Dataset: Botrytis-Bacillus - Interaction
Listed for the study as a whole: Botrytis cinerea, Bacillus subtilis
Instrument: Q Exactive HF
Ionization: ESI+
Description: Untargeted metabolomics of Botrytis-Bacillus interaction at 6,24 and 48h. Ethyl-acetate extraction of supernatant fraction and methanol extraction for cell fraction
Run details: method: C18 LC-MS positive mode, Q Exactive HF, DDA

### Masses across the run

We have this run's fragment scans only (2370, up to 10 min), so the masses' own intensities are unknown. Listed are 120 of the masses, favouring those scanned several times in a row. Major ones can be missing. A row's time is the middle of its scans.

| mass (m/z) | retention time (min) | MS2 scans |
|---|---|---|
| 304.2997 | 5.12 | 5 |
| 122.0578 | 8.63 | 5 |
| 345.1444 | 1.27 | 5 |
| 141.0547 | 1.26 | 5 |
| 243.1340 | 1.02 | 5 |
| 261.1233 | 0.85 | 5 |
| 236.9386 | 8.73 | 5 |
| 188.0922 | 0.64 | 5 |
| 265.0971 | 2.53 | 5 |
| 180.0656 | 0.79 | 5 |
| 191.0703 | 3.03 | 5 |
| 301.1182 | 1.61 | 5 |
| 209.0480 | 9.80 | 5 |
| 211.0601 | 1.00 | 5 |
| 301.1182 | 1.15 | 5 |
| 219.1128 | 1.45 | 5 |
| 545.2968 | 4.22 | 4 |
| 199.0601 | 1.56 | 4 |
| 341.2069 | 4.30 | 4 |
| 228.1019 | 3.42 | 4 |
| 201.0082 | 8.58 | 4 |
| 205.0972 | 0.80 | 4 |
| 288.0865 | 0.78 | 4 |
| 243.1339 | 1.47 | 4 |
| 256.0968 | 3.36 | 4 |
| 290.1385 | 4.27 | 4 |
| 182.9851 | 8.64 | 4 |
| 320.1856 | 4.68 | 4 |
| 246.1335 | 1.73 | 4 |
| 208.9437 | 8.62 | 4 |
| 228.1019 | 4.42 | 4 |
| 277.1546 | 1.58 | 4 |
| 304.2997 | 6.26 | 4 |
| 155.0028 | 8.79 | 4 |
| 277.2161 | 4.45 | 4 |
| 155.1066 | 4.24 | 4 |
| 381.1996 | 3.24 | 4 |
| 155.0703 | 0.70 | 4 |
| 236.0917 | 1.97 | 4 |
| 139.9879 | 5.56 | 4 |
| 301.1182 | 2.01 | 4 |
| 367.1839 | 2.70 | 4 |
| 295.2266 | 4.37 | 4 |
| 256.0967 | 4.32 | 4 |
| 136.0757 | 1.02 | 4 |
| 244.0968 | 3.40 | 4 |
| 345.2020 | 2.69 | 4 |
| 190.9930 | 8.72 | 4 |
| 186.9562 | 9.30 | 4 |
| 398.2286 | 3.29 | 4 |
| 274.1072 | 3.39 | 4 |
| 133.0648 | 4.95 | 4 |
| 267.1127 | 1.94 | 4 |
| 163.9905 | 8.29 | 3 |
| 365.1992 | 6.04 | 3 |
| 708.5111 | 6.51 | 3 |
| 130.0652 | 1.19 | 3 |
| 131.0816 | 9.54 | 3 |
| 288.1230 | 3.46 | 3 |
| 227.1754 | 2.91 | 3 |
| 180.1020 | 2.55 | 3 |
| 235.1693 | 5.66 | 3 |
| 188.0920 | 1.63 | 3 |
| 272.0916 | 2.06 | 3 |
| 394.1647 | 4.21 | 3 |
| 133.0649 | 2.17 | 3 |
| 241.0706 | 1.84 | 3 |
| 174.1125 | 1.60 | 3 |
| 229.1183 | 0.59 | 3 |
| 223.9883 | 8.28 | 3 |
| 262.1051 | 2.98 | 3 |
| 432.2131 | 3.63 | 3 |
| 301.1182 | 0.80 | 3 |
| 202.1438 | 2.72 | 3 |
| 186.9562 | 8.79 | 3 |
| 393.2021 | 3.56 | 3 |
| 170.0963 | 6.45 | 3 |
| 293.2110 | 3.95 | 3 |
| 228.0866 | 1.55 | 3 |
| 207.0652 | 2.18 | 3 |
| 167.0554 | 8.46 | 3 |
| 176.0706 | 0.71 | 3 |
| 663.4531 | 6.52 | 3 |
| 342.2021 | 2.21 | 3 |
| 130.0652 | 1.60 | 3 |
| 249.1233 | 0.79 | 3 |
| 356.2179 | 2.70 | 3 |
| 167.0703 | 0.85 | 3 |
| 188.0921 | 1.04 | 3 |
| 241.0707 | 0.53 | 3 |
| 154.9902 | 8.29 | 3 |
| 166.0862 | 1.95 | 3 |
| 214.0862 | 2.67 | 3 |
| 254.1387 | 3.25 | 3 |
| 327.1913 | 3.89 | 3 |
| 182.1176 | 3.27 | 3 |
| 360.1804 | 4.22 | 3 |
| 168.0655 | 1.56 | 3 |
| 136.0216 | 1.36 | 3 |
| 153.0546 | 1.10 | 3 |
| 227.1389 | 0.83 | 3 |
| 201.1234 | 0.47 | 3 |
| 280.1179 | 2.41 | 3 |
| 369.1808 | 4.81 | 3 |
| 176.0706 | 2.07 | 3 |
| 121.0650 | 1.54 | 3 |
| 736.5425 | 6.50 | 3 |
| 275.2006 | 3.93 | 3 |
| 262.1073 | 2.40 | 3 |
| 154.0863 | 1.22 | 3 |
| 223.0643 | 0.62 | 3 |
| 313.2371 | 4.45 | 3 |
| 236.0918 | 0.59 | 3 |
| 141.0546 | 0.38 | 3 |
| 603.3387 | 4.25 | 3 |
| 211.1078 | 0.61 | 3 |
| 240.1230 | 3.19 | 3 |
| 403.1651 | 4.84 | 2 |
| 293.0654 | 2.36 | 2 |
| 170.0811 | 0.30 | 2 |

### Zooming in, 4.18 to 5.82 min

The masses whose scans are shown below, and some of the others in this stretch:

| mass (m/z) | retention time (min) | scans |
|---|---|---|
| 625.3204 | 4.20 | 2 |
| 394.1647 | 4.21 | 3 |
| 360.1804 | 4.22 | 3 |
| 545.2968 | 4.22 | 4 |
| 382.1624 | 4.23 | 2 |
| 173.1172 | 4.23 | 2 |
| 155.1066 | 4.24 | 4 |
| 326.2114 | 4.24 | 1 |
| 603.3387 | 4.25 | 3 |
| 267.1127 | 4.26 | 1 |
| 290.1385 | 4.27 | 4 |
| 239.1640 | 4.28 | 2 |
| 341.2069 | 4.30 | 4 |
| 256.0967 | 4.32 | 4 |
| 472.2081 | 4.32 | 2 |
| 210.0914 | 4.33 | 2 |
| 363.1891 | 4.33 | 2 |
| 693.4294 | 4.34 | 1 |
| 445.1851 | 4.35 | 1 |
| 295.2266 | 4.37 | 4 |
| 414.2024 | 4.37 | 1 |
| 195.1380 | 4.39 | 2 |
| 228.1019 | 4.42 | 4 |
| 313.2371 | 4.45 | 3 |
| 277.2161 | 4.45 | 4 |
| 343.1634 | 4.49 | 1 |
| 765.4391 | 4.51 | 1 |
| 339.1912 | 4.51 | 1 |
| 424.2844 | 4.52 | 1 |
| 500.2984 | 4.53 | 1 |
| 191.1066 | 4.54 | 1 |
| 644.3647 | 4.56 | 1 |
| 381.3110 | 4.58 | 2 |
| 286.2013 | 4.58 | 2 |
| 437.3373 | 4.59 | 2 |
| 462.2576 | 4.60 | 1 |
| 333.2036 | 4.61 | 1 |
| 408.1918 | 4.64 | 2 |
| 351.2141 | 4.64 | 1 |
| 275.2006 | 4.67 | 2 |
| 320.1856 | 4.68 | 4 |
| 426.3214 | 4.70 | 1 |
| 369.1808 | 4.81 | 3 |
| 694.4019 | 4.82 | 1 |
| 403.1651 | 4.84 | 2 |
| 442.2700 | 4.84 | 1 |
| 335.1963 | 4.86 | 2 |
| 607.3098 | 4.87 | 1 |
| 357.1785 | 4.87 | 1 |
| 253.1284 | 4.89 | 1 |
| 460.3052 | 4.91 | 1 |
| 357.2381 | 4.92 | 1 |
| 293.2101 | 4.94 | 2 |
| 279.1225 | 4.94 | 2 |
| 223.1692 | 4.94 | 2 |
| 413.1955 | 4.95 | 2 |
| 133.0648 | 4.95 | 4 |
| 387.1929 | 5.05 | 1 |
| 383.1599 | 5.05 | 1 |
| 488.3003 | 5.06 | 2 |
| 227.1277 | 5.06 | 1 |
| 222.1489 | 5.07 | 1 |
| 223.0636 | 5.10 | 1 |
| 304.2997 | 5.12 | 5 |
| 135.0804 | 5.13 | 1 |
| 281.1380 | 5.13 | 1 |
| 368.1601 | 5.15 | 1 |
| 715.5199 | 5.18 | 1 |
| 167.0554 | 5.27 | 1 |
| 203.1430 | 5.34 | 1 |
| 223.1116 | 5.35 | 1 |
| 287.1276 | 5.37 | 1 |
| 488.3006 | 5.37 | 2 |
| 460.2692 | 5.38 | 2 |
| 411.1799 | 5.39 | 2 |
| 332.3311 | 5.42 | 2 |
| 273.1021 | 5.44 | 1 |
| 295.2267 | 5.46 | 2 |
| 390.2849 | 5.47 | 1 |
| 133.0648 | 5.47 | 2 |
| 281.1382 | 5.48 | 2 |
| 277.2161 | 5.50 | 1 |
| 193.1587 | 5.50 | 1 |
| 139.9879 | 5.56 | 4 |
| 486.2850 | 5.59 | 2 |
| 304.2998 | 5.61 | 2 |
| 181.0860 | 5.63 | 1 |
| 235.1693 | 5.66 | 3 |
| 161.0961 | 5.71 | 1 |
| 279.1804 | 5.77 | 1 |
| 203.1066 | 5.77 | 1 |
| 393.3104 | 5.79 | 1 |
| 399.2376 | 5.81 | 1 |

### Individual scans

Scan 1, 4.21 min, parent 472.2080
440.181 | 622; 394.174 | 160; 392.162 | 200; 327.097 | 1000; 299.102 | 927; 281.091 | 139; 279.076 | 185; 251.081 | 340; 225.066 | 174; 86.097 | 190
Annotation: Ion C24H30N3O7+, likely [M+H]+ of C24H29N3O7; structure open.

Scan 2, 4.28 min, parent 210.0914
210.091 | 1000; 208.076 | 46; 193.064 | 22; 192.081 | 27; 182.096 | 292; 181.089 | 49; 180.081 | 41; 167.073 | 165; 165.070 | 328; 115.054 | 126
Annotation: The ion is C14H12NO+. Estimated probability 1.00.
Annotated peaks: m/z 115.054 C9H7+; m/z 165.070 C13H9+; m/z 167.073 C12H9N+•; m/z 180.081 C13H10N+; m/z 181.089 C13H11N+•; m/z 182.096 C13H12N+; m/z 192.081 C14H10N+; m/z 193.064 C14H9O+; m/z 210.091 precursor

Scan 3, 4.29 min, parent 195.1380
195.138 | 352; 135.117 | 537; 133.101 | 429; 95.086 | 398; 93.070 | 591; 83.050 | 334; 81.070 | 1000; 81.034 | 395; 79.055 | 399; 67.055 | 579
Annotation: The ion is C12H19O2+. Estimated probability 1.00.
Annotated peaks: m/z 67.055 C5H7+; m/z 79.055 C6H7+; m/z 81.034 C5H5O+; m/z 81.070 C6H9+; m/z 83.050 C5H7O+; m/z 93.070 C7H9+; m/z 95.086 C7H11+; m/z 133.101 C10H13+; m/z 135.117 C10H15+; m/z 195.138 precursor

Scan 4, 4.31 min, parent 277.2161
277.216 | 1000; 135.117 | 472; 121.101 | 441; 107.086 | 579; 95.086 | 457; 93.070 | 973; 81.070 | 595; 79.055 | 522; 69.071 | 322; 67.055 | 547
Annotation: The ion is C18H29O2+. Estimated probability 1.00.
Annotated peaks: m/z 67.055 C5H7+; m/z 69.071 C5H9+; m/z 79.055 C6H7+; m/z 81.070 C6H9+; m/z 93.070 C7H9+; m/z 95.086 C7H11+; m/z 107.086 C8H11+; m/z 121.101 C9H13+; m/z 135.117 C10H15+; m/z 277.216 precursor

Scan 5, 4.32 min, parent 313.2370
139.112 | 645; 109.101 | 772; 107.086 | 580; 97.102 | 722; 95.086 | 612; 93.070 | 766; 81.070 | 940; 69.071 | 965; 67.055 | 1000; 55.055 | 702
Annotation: The ion is C18H33O4+. Estimated probability 1.00.
Annotated peaks: m/z 55.055 C4H7+; m/z 67.055 C5H7+; m/z 69.071 C5H9+; m/z 81.070 C6H9+; m/z 93.070 C7H9+; m/z 95.086 C7H11+; m/z 97.102 C7H13+; m/z 107.086 C8H11+; m/z 109.101 C8H13+; m/z 139.112 C9H15O+

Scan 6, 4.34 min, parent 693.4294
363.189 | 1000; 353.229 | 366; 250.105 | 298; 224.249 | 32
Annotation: No confident formula. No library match.

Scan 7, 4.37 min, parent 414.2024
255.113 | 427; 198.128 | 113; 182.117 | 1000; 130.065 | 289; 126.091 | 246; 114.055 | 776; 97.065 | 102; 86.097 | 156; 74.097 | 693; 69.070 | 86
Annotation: Ion C22H28N3O5+, likely [M+H]+ of C22H27N3O5; structure open. Estimated probability 0.76.
Annotated peaks: m/z 69.070 C5H9+; m/z 74.097 C4H12N+; m/z 86.097 C5H12N+; m/z 97.065 C6H9O+; m/z 114.055 C5H8NO2+; m/z 126.091 C7H12NO+; m/z 130.065 C9H8N+; m/z 182.117 C10H16NO2+; m/z 198.128 C14H16N+; m/z 255.113 C15H15N2O2+

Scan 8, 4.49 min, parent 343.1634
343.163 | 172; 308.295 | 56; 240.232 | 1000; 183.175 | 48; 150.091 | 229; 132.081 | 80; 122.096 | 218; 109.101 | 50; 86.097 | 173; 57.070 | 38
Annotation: The ion is C17H24N2NaO4+. Another ion of the same compound would help confirm this. Much of the strong signal is not assigned to this ion.

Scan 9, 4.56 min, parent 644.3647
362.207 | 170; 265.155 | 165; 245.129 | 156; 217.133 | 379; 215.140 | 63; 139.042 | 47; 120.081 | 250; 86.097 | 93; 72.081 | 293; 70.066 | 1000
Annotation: By mass alone: 120.081 C8H10N+, 72.081 C4H10N+, 70.066 C4H8N+. No confident formula. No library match.

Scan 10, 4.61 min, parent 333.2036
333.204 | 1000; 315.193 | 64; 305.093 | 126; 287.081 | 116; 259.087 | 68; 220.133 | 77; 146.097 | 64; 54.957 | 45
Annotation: The ion is C18H30NaO4+. May be an in-source fragment.

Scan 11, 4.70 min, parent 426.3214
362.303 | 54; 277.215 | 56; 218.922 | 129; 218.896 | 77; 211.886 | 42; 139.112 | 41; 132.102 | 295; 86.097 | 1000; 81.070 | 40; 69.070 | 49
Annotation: Ion C24H44NO5+, likely [M+H]+ of C24H43NO5; structure open. Estimated probability 0.76. Class: Carboxylic acids and derivatives.
Annotated peaks: m/z 69.070 C5H9+; m/z 81.070 C6H9+; m/z 86.097 C5H12N+; m/z 132.102 C6H14NO2+; m/z 139.112 C9H15O+

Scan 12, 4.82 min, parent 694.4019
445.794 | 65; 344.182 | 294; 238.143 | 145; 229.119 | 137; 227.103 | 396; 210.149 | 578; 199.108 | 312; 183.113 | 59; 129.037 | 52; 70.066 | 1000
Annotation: By mass alone: 70.066 C4H8N+. No confident formula. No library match.

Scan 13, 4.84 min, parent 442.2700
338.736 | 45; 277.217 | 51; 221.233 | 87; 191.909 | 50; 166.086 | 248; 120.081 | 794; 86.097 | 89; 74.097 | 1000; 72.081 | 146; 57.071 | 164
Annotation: Tentative formulas, best first: C25H36N3O4+, score 0.87. If right, neutral C25H35N3O4, [M+H]+. Assuming C25H36N3O4+: peaks explained: 277.217 C18H29O2+, 166.086 C9H12NO2+, 120.081 C8H10N+, 86.097 C5H12N+, 74.097 C4H12N+, 72.081 C4H10N+, 57.071 C4H9+. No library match.

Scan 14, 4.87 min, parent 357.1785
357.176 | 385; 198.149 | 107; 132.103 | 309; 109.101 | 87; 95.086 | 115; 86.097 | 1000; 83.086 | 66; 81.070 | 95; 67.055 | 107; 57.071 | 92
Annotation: Ion C18H26N2NaO4+, likely [M+Na]+ of C18H26N2O4; structure open. Estimated probability 0.80. Class: Carboxylic acids and derivatives. Another ion of the same compound would help confirm this.
Annotated peaks: m/z 57.071 C4H9+; m/z 67.055 C5H7+; m/z 81.070 C6H9+; m/z 83.086 C6H11+; m/z 86.097 C5H12N+; m/z 95.086 C7H11+; m/z 109.101 C8H13+; m/z 132.103 C6H14NO2+; m/z 198.149 C11H20NO2+; m/z 357.176 precursor

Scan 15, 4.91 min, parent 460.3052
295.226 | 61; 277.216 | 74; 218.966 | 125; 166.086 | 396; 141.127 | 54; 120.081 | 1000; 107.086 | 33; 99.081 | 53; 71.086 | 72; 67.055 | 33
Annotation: Ion C27H42NO5+, likely [M+H]+ of C27H41NO5; structure open. Estimated probability 0.88. Class: Carboxylic acids and derivatives.
Annotated peaks: m/z 71.086 C5H11+; m/z 99.081 C6H11O+; m/z 120.081 C8H10N+; m/z 141.127 C9H17O+; m/z 166.086 C9H12NO2+; m/z 277.216 C18H29O2+

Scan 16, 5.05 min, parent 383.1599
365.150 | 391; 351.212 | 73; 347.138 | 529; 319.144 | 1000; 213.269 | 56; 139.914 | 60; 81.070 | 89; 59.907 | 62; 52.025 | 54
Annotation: Best ion formula, uncertain: C21H23N2O5+. Estimated probability 0.54.
Annotated peaks: m/z 81.070 C6H9+; m/z 319.144 C20H19N2O2+; m/z 365.150 C21H21N2O4+

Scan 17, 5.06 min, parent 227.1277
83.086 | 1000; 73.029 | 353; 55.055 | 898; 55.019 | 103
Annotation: Ion C12H19O4+, likely [M+H]+ of C12H18O4; structure open. Estimated probability 0.99.
Annotated peaks: m/z 55.019 C3H3O+; m/z 55.055 C4H7+; m/z 73.029 C3H5O2+; m/z 83.086 C6H11+
Chance of each structure for C12H18O4 [M+H]+: 1,6-Bis(acryloyloxy)hexane, C=CC(=O)OCCCCCCOC(=O)C=C (0.49); (3-methyl-5-prop-2-enoyloxypentyl) prop-2-enoate, C=CC(=O)OCCC(C)CCOC(=O)C=C (0.07); 2-prop-2-enoyloxyhexyl prop-2-enoate, C=CC(=O)OCC(CCCC)OC(=O)C=C (0.04); 5-prop-2-enoyloxyhexyl prop-2-enoate, C=CC(=O)OCCCCC(C)OC(=O)C=C (0.04); something else (0.36)

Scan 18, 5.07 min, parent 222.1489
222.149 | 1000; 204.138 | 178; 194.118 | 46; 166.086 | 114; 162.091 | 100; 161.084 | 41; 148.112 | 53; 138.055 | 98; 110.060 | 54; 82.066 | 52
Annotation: The ion is C13H20NO2+. Estimated probability 0.97.
Annotated peaks: m/z 82.066 C5H8N+; m/z 110.060 C6H8NO+; m/z 138.055 C7H8NO2+; m/z 148.112 C10H14N+; m/z 161.084 C10H11NO+•; m/z 162.091 C10H12NO+; m/z 166.086 C9H12NO2+; m/z 194.118 C11H16NO2+; m/z 204.138 C13H18NO+; m/z 222.149 precursor

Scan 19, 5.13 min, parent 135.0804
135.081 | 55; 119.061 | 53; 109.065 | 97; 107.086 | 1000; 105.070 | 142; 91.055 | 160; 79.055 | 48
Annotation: The ion is C9H11O+. Estimated probability 1.00. Class: Benzene and substituted derivatives.
Annotated peaks: m/z 79.055 C6H7+; m/z 91.055 C7H7+; m/z 105.070 C8H9+; m/z 107.086 C8H11+; m/z 109.065 C7H9O+; m/z 135.081 precursor

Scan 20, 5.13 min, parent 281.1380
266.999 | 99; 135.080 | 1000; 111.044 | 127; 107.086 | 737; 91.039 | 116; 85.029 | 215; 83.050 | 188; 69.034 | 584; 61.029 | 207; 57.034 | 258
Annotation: The ion is C15H21O5+. Estimated probability 1.00.
Annotated peaks: m/z 57.034 C3H5O+; m/z 61.029 C2H5O2+; m/z 69.034 C4H5O+; m/z 83.050 C5H7O+; m/z 85.029 C4H5O2+; m/z 91.039 C3H7O3+; m/z 107.086 C8H11+; m/z 111.044 C6H7O2+; m/z 135.080 C9H11O+
Chance of each structure for C15H22O6 [M+H-H2O]+: Cc1ccc(C2OC(CO)C(O)C(C(O)CO)O2)cc1C (0.27); Cc1ccc(C2OCC(O)C(C(O)C(O)CO)O2)cc1C (0.09); Cc1ccc(C2OCC(O)C(C(O)C(O)CO)O2)c(C)c1 (0.07); something else (0.57)

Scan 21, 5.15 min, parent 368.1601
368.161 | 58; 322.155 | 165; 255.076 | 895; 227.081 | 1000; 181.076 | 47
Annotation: Ion C20H22N3O4+, likely [M+H]+ of C20H21N3O4; structure open. Estimated probability 1.00.
Annotated peaks: m/z 181.076 C12H9N2+; m/z 227.081 C13H11N2O2+; m/z 255.076 C14H11N2O3+; m/z 368.161 precursor
Chance of each structure for C20H21N3O4 [M+H]+: CC(=O)c1nc(C(=O)NC(CC(C)C)C(=O)O)cc2c1[nH]c1ccccc12 (in silico) (0.09); CCC(C)C(NC(=O)c1cc2c([nH]c3ccccc32)c(C(C)=O)n1)C(=O)O (in silico) (0.03); something else (0.88)

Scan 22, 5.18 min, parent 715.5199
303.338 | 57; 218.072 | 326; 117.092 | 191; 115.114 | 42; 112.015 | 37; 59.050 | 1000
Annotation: [M+H]+ of C36H74O13; best candidate, uncertain: PPG (12), CC(O)COC(C)COC(C)COC(C)COC(C)COC(C)COC(C)COC(C)COC(C)COC(C)COC(C)COC(C)CO. Estimated probability 0.57. Class: Organooxygen compounds.
Annotated peaks: m/z 59.050 C3H7O+; m/z 117.092 C6H13O2+
Chance of each structure for C36H74O13 [M+H]+: PPG (12), CC(O)COC(C)COC(C)COC(C)COC(C)COC(C)COC(C)COC(C)COC(C)COC(C)COC(C)COC(C)CO (0.57); COCCCOCCCOCC(CCOCCCOCCCO)(CCOCCCOCCCOCCCO)COCCCOCCCOC (0.03); something else (0.40)

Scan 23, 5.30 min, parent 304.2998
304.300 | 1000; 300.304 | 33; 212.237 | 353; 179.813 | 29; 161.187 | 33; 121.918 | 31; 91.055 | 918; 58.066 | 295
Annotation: [M]+ of C21H38N: Benzododecinium, CCCCCCCCCCCC[N+](C)(C)Cc1ccccc1, or an isomer much like it. Estimated probability 0.97. Class: Benzene and substituted derivatives.
Annotated peaks: m/z 58.066 C3H8N+; m/z 91.055 C7H7+; m/z 212.237 C14H30N+; m/z 304.300 precursor

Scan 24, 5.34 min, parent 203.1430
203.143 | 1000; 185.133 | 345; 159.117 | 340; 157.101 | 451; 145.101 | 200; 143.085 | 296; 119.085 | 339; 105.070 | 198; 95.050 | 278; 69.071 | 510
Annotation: The ion is C14H19O+. Estimated probability 1.00.
Annotated peaks: m/z 69.071 C5H9+; m/z 95.050 C6H7O+; m/z 105.070 C8H9+; m/z 119.085 C9H11+; m/z 143.085 C11H11+; m/z 145.101 C11H13+; m/z 157.101 C12H13+; m/z 159.117 C12H15+; m/z 185.133 C14H17+; m/z 203.143 precursor

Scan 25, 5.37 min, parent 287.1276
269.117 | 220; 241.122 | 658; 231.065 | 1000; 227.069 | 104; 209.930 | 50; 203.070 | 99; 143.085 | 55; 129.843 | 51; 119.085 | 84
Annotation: Ion C17H19O4+, likely [M+H]+ of C17H18O4; structure open. Estimated probability 0.71.
Annotated peaks: m/z 119.085 C9H11+; m/z 143.085 C11H11+; m/z 203.070 C12H11O3+; m/z 231.065 C13H11O4+; m/z 241.122 C16H17O2+; m/z 269.117 C17H17O3+

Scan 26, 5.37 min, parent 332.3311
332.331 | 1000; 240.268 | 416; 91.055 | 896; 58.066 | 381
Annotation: [M]+ of C23H42N: Benzyl-dimethyl-tetradecylammonium, CCCCCCCCCCCCCC[N+](C)(C)Cc1ccccc1, or an isomer much like it. Estimated probability 0.97. Class: Benzene and substituted derivatives.
Annotated peaks: m/z 58.066 C3H8N+; m/z 91.055 C7H7+; m/z 240.268 C16H34N+; m/z 332.331 precursor

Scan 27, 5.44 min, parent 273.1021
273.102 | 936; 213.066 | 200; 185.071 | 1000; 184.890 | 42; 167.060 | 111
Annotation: [M+H]+ of C18H12N2O, probably phenyl(9H-pyrido[3,4-b]indol-1-yl)methanone, O=C(c1ccccc1)c1nccc2c1[nH]c1ccccc12. Estimated probability 0.70.
Annotated peaks: m/z 167.060 C11H7N2+; m/z 185.071 C11H9N2O+; m/z 273.102 precursor
Chance of each structure for C18H12N2O [M+H]+: phenyl(9H-pyrido[3,4-b]indol-1-yl)methanone, O=C(c1ccccc1)c1nccc2c1[nH]c1ccccc12 (0.70); something else (0.30)

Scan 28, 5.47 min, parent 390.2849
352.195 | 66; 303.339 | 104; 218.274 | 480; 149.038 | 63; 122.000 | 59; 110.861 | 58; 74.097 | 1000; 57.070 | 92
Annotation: Best ion formula, uncertain: C20H40NO6+. This scan alone may not settle the call. Estimated probability 0.81.
Annotated peaks: m/z 57.070 C4H9+; m/z 74.097 C4H12N+

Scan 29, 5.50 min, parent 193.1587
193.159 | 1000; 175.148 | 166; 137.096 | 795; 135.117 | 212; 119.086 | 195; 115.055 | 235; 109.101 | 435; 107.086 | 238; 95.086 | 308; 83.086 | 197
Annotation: Ion C13H21O+, likely [M+H]+ of C13H20O; structure open. Estimated probability 0.79.
Annotated peaks: m/z 83.086 C6H11+; m/z 95.086 C7H11+; m/z 107.086 C8H11+; m/z 109.101 C8H13+; m/z 119.086 C9H11+; m/z 135.117 C10H15+; m/z 137.096 C9H13O+; m/z 175.148 C13H19+; m/z 193.159 precursor
Chance of each structure for C13H20O [M+H]+: beta-ionone, CC(=O)C=CC1=C(C)CCCC1(C)C (0.29); 2-methyl-3-(2,6,6-trimethylcyclohex-2-en-1-yl)prop-2-enal, CC(C=O)=CC1C(C)=CCCC1(C)C (0.04); 3a,6-dimethyl-6a-propan-2-yl-3,4-dihydro-1H-pentalen-2-one, CC1=CCC2(C)CC(=O)CC12C(C)C (0.04); CC(C)=C1CCC2(C)CC(=O)CC12C (0.03); something else (0.60)

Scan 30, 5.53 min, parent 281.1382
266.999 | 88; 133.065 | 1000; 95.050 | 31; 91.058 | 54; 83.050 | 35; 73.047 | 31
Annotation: Ion C15H21O5+, likely [M+H]+ of C15H20O5; structure open. Estimated probability 0.90. Class: Benzene and substituted derivatives.
Annotated peaks: m/z 133.065 C9H9O+

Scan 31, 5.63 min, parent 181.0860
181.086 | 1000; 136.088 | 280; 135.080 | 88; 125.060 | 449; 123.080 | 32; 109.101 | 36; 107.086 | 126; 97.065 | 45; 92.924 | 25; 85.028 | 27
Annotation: The ion is C10H13O3+. Estimated probability 1.00.
Annotated peaks: m/z 85.028 C4H5O2+; m/z 97.065 C6H9O+; m/z 107.086 C8H11+; m/z 109.101 C8H13+; m/z 123.080 C8H11O+; m/z 125.060 C7H9O2+; m/z 135.080 C9H11O+; m/z 136.088 C9H12O+•; m/z 181.086 precursor

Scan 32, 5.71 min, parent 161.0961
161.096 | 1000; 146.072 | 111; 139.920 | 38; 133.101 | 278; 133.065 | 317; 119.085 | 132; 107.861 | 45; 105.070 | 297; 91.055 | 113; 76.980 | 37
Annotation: The ion is C11H13O+. Estimated probability 1.00.
Annotated peaks: m/z 91.055 C7H7+; m/z 105.070 C8H9+; m/z 119.085 C9H11+; m/z 133.065 C9H9O+; m/z 133.101 C10H13+; m/z 146.072 C10H10O+•; m/z 161.096 precursor

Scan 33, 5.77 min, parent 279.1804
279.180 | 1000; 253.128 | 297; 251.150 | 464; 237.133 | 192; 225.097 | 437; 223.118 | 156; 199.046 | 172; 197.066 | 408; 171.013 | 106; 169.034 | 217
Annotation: Losses from the precursor: C2H4 to 251.150, C4H8 to 223.118. No confident formula. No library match.

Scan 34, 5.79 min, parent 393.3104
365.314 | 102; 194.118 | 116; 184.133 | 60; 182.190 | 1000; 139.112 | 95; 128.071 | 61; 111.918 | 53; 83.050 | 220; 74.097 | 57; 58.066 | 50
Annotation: Tentative formulas, best first: C23H41N2O3+, score 0.64. If right, neutral C23H40N2O3, [M+H]+. Assuming C23H41N2O3+: peaks explained: 194.118 C11H16NO2+, 184.133 C10H18NO2+, 182.190 C12H24N+, 139.112 C9H15O+, 128.071 C6H10NO2+, 83.050 C5H7O+, 74.097 C4H12N+, 58.066 C3H8N+. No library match.

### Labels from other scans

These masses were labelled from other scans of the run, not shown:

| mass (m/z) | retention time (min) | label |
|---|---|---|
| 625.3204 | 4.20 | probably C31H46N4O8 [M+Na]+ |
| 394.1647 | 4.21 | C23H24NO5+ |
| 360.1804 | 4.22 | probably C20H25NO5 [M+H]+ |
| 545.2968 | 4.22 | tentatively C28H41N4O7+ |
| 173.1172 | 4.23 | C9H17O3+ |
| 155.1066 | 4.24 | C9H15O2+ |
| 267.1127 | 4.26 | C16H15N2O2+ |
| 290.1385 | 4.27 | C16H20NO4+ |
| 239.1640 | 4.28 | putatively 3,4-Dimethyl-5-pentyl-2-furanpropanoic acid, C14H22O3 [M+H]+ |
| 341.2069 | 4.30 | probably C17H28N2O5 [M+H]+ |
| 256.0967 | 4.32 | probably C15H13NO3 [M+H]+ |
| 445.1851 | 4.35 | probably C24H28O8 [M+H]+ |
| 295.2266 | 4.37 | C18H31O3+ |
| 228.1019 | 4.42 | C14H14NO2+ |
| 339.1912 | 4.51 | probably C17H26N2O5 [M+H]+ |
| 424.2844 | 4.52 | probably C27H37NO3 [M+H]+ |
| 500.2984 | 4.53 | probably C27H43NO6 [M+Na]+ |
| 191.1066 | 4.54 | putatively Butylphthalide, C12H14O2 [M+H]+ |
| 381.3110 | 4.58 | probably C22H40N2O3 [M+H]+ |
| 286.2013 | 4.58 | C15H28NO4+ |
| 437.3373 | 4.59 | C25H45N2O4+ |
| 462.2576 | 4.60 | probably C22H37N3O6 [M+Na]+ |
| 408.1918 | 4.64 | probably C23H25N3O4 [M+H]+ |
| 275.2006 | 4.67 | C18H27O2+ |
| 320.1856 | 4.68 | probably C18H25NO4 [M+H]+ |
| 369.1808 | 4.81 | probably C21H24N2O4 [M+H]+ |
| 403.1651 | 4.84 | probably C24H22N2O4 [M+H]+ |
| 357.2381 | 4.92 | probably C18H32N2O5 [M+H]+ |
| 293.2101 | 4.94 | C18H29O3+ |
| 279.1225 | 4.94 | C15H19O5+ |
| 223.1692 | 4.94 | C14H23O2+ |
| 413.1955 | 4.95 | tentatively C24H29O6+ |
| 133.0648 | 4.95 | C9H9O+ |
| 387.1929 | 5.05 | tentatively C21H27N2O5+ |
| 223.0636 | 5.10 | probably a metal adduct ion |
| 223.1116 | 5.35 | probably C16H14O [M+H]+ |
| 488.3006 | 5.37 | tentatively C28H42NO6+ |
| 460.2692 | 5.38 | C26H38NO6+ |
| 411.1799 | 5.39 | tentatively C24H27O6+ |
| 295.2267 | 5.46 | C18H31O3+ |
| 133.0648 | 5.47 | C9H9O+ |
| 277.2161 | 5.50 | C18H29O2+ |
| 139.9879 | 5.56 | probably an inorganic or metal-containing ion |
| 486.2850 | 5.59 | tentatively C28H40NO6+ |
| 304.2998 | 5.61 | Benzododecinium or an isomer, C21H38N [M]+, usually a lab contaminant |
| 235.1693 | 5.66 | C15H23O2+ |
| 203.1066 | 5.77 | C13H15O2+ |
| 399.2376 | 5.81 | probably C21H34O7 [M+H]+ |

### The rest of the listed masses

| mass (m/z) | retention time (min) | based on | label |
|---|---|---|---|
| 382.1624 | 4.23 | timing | probably [M+Na]+ of the molecule that gives 360.1804 (C20H25NO5) |
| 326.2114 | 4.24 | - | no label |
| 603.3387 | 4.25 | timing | probably [M+H]+ of the molecule that gives 625.3204 (C31H46N4O8) |
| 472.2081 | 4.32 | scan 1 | probably C24H29N3O7 [M+H]+ |
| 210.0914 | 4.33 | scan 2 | C14H12NO+ |
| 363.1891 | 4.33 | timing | probably [M+Na]+ of the molecule that gives 341.2069 (C17H28N2O5) |
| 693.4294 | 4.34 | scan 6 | no label |
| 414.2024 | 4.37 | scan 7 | probably C22H27N3O5 [M+H]+ |
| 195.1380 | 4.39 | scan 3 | C12H19O2+ |
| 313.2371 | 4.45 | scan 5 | C18H33O4+ |
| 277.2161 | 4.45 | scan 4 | C18H29O2+ |
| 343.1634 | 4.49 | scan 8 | probably C17H24N2NaO4+ (the spectrum may be mixed) |
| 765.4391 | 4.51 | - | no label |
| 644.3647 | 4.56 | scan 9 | no label |
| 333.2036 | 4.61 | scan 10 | probably C18H30NaO4+ |
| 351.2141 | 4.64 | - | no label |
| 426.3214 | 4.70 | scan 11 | probably C24H43NO5 [M+H]+ |
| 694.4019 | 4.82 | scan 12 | no label |
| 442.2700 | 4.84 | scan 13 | no label |
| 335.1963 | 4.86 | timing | probably [M+H]+ of the molecule that gives 357.1785 (C18H26N2O4) |
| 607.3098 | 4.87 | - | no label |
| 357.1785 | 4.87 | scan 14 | probably C18H26N2O4 [M+Na]+ |
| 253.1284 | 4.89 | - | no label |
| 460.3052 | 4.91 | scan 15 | probably C27H41NO5 [M+H]+ |
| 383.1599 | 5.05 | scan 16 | tentatively C21H23N2O5+ |
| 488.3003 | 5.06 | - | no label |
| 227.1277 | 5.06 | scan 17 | probably C12H18O4 [M+H]+ |
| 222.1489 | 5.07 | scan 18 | C13H20NO2+ |
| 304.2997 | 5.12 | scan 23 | Benzododecinium or an isomer, C21H38N [M]+, usually a lab contaminant |
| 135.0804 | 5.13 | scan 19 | C9H11O+ |
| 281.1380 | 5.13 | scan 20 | C15H21O5+ |
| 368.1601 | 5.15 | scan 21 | probably C20H21N3O4 [M+H]+ |
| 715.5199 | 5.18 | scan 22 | tentatively PPG (12), C36H74O13 [M+H]+, usually a lab contaminant |
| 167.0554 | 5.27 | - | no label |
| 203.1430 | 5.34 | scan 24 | C14H19O+ |
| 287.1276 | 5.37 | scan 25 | probably C17H18O4 [M+H]+ |
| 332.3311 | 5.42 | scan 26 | Benzyl-dimethyl-tetradecylammonium or an isomer, C23H42N [M]+, usually a lab contaminant |
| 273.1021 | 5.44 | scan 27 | likely phenyl(9H-pyrido[3,4-b]indol-1-yl)methanone, C18H12N2O [M+H]+ |
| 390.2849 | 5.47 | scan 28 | tentatively C20H40NO6+ |
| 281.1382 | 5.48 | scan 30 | probably C15H20O5 [M+H]+ |
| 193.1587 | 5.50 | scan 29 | probably C13H20O [M+H]+ |
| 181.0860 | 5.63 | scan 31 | C10H13O3+ |
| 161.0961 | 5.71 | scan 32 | C11H13O+ |
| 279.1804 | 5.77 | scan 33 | no label |
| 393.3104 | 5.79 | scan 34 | no label |

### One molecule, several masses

- At 4.20 min, 2 masses probably come from one molecule, C31H46N4O8: 625.3204 [M+Na]+ and 603.3387 [M+H]+.
- At 4.22 min, 2 masses probably come from one molecule, C20H25NO5: 360.1804 [M+H]+ and 382.1624 [M+Na]+.
- At 4.30 min, 2 masses probably come from one molecule, C17H28N2O5: 341.2069 [M+H]+ and 363.1891 [M+Na]+.
- At 4.87 min, 2 masses probably come from one molecule, C18H26N2O4: 357.1785 [M+Na]+ and 335.1963 [M+H]+.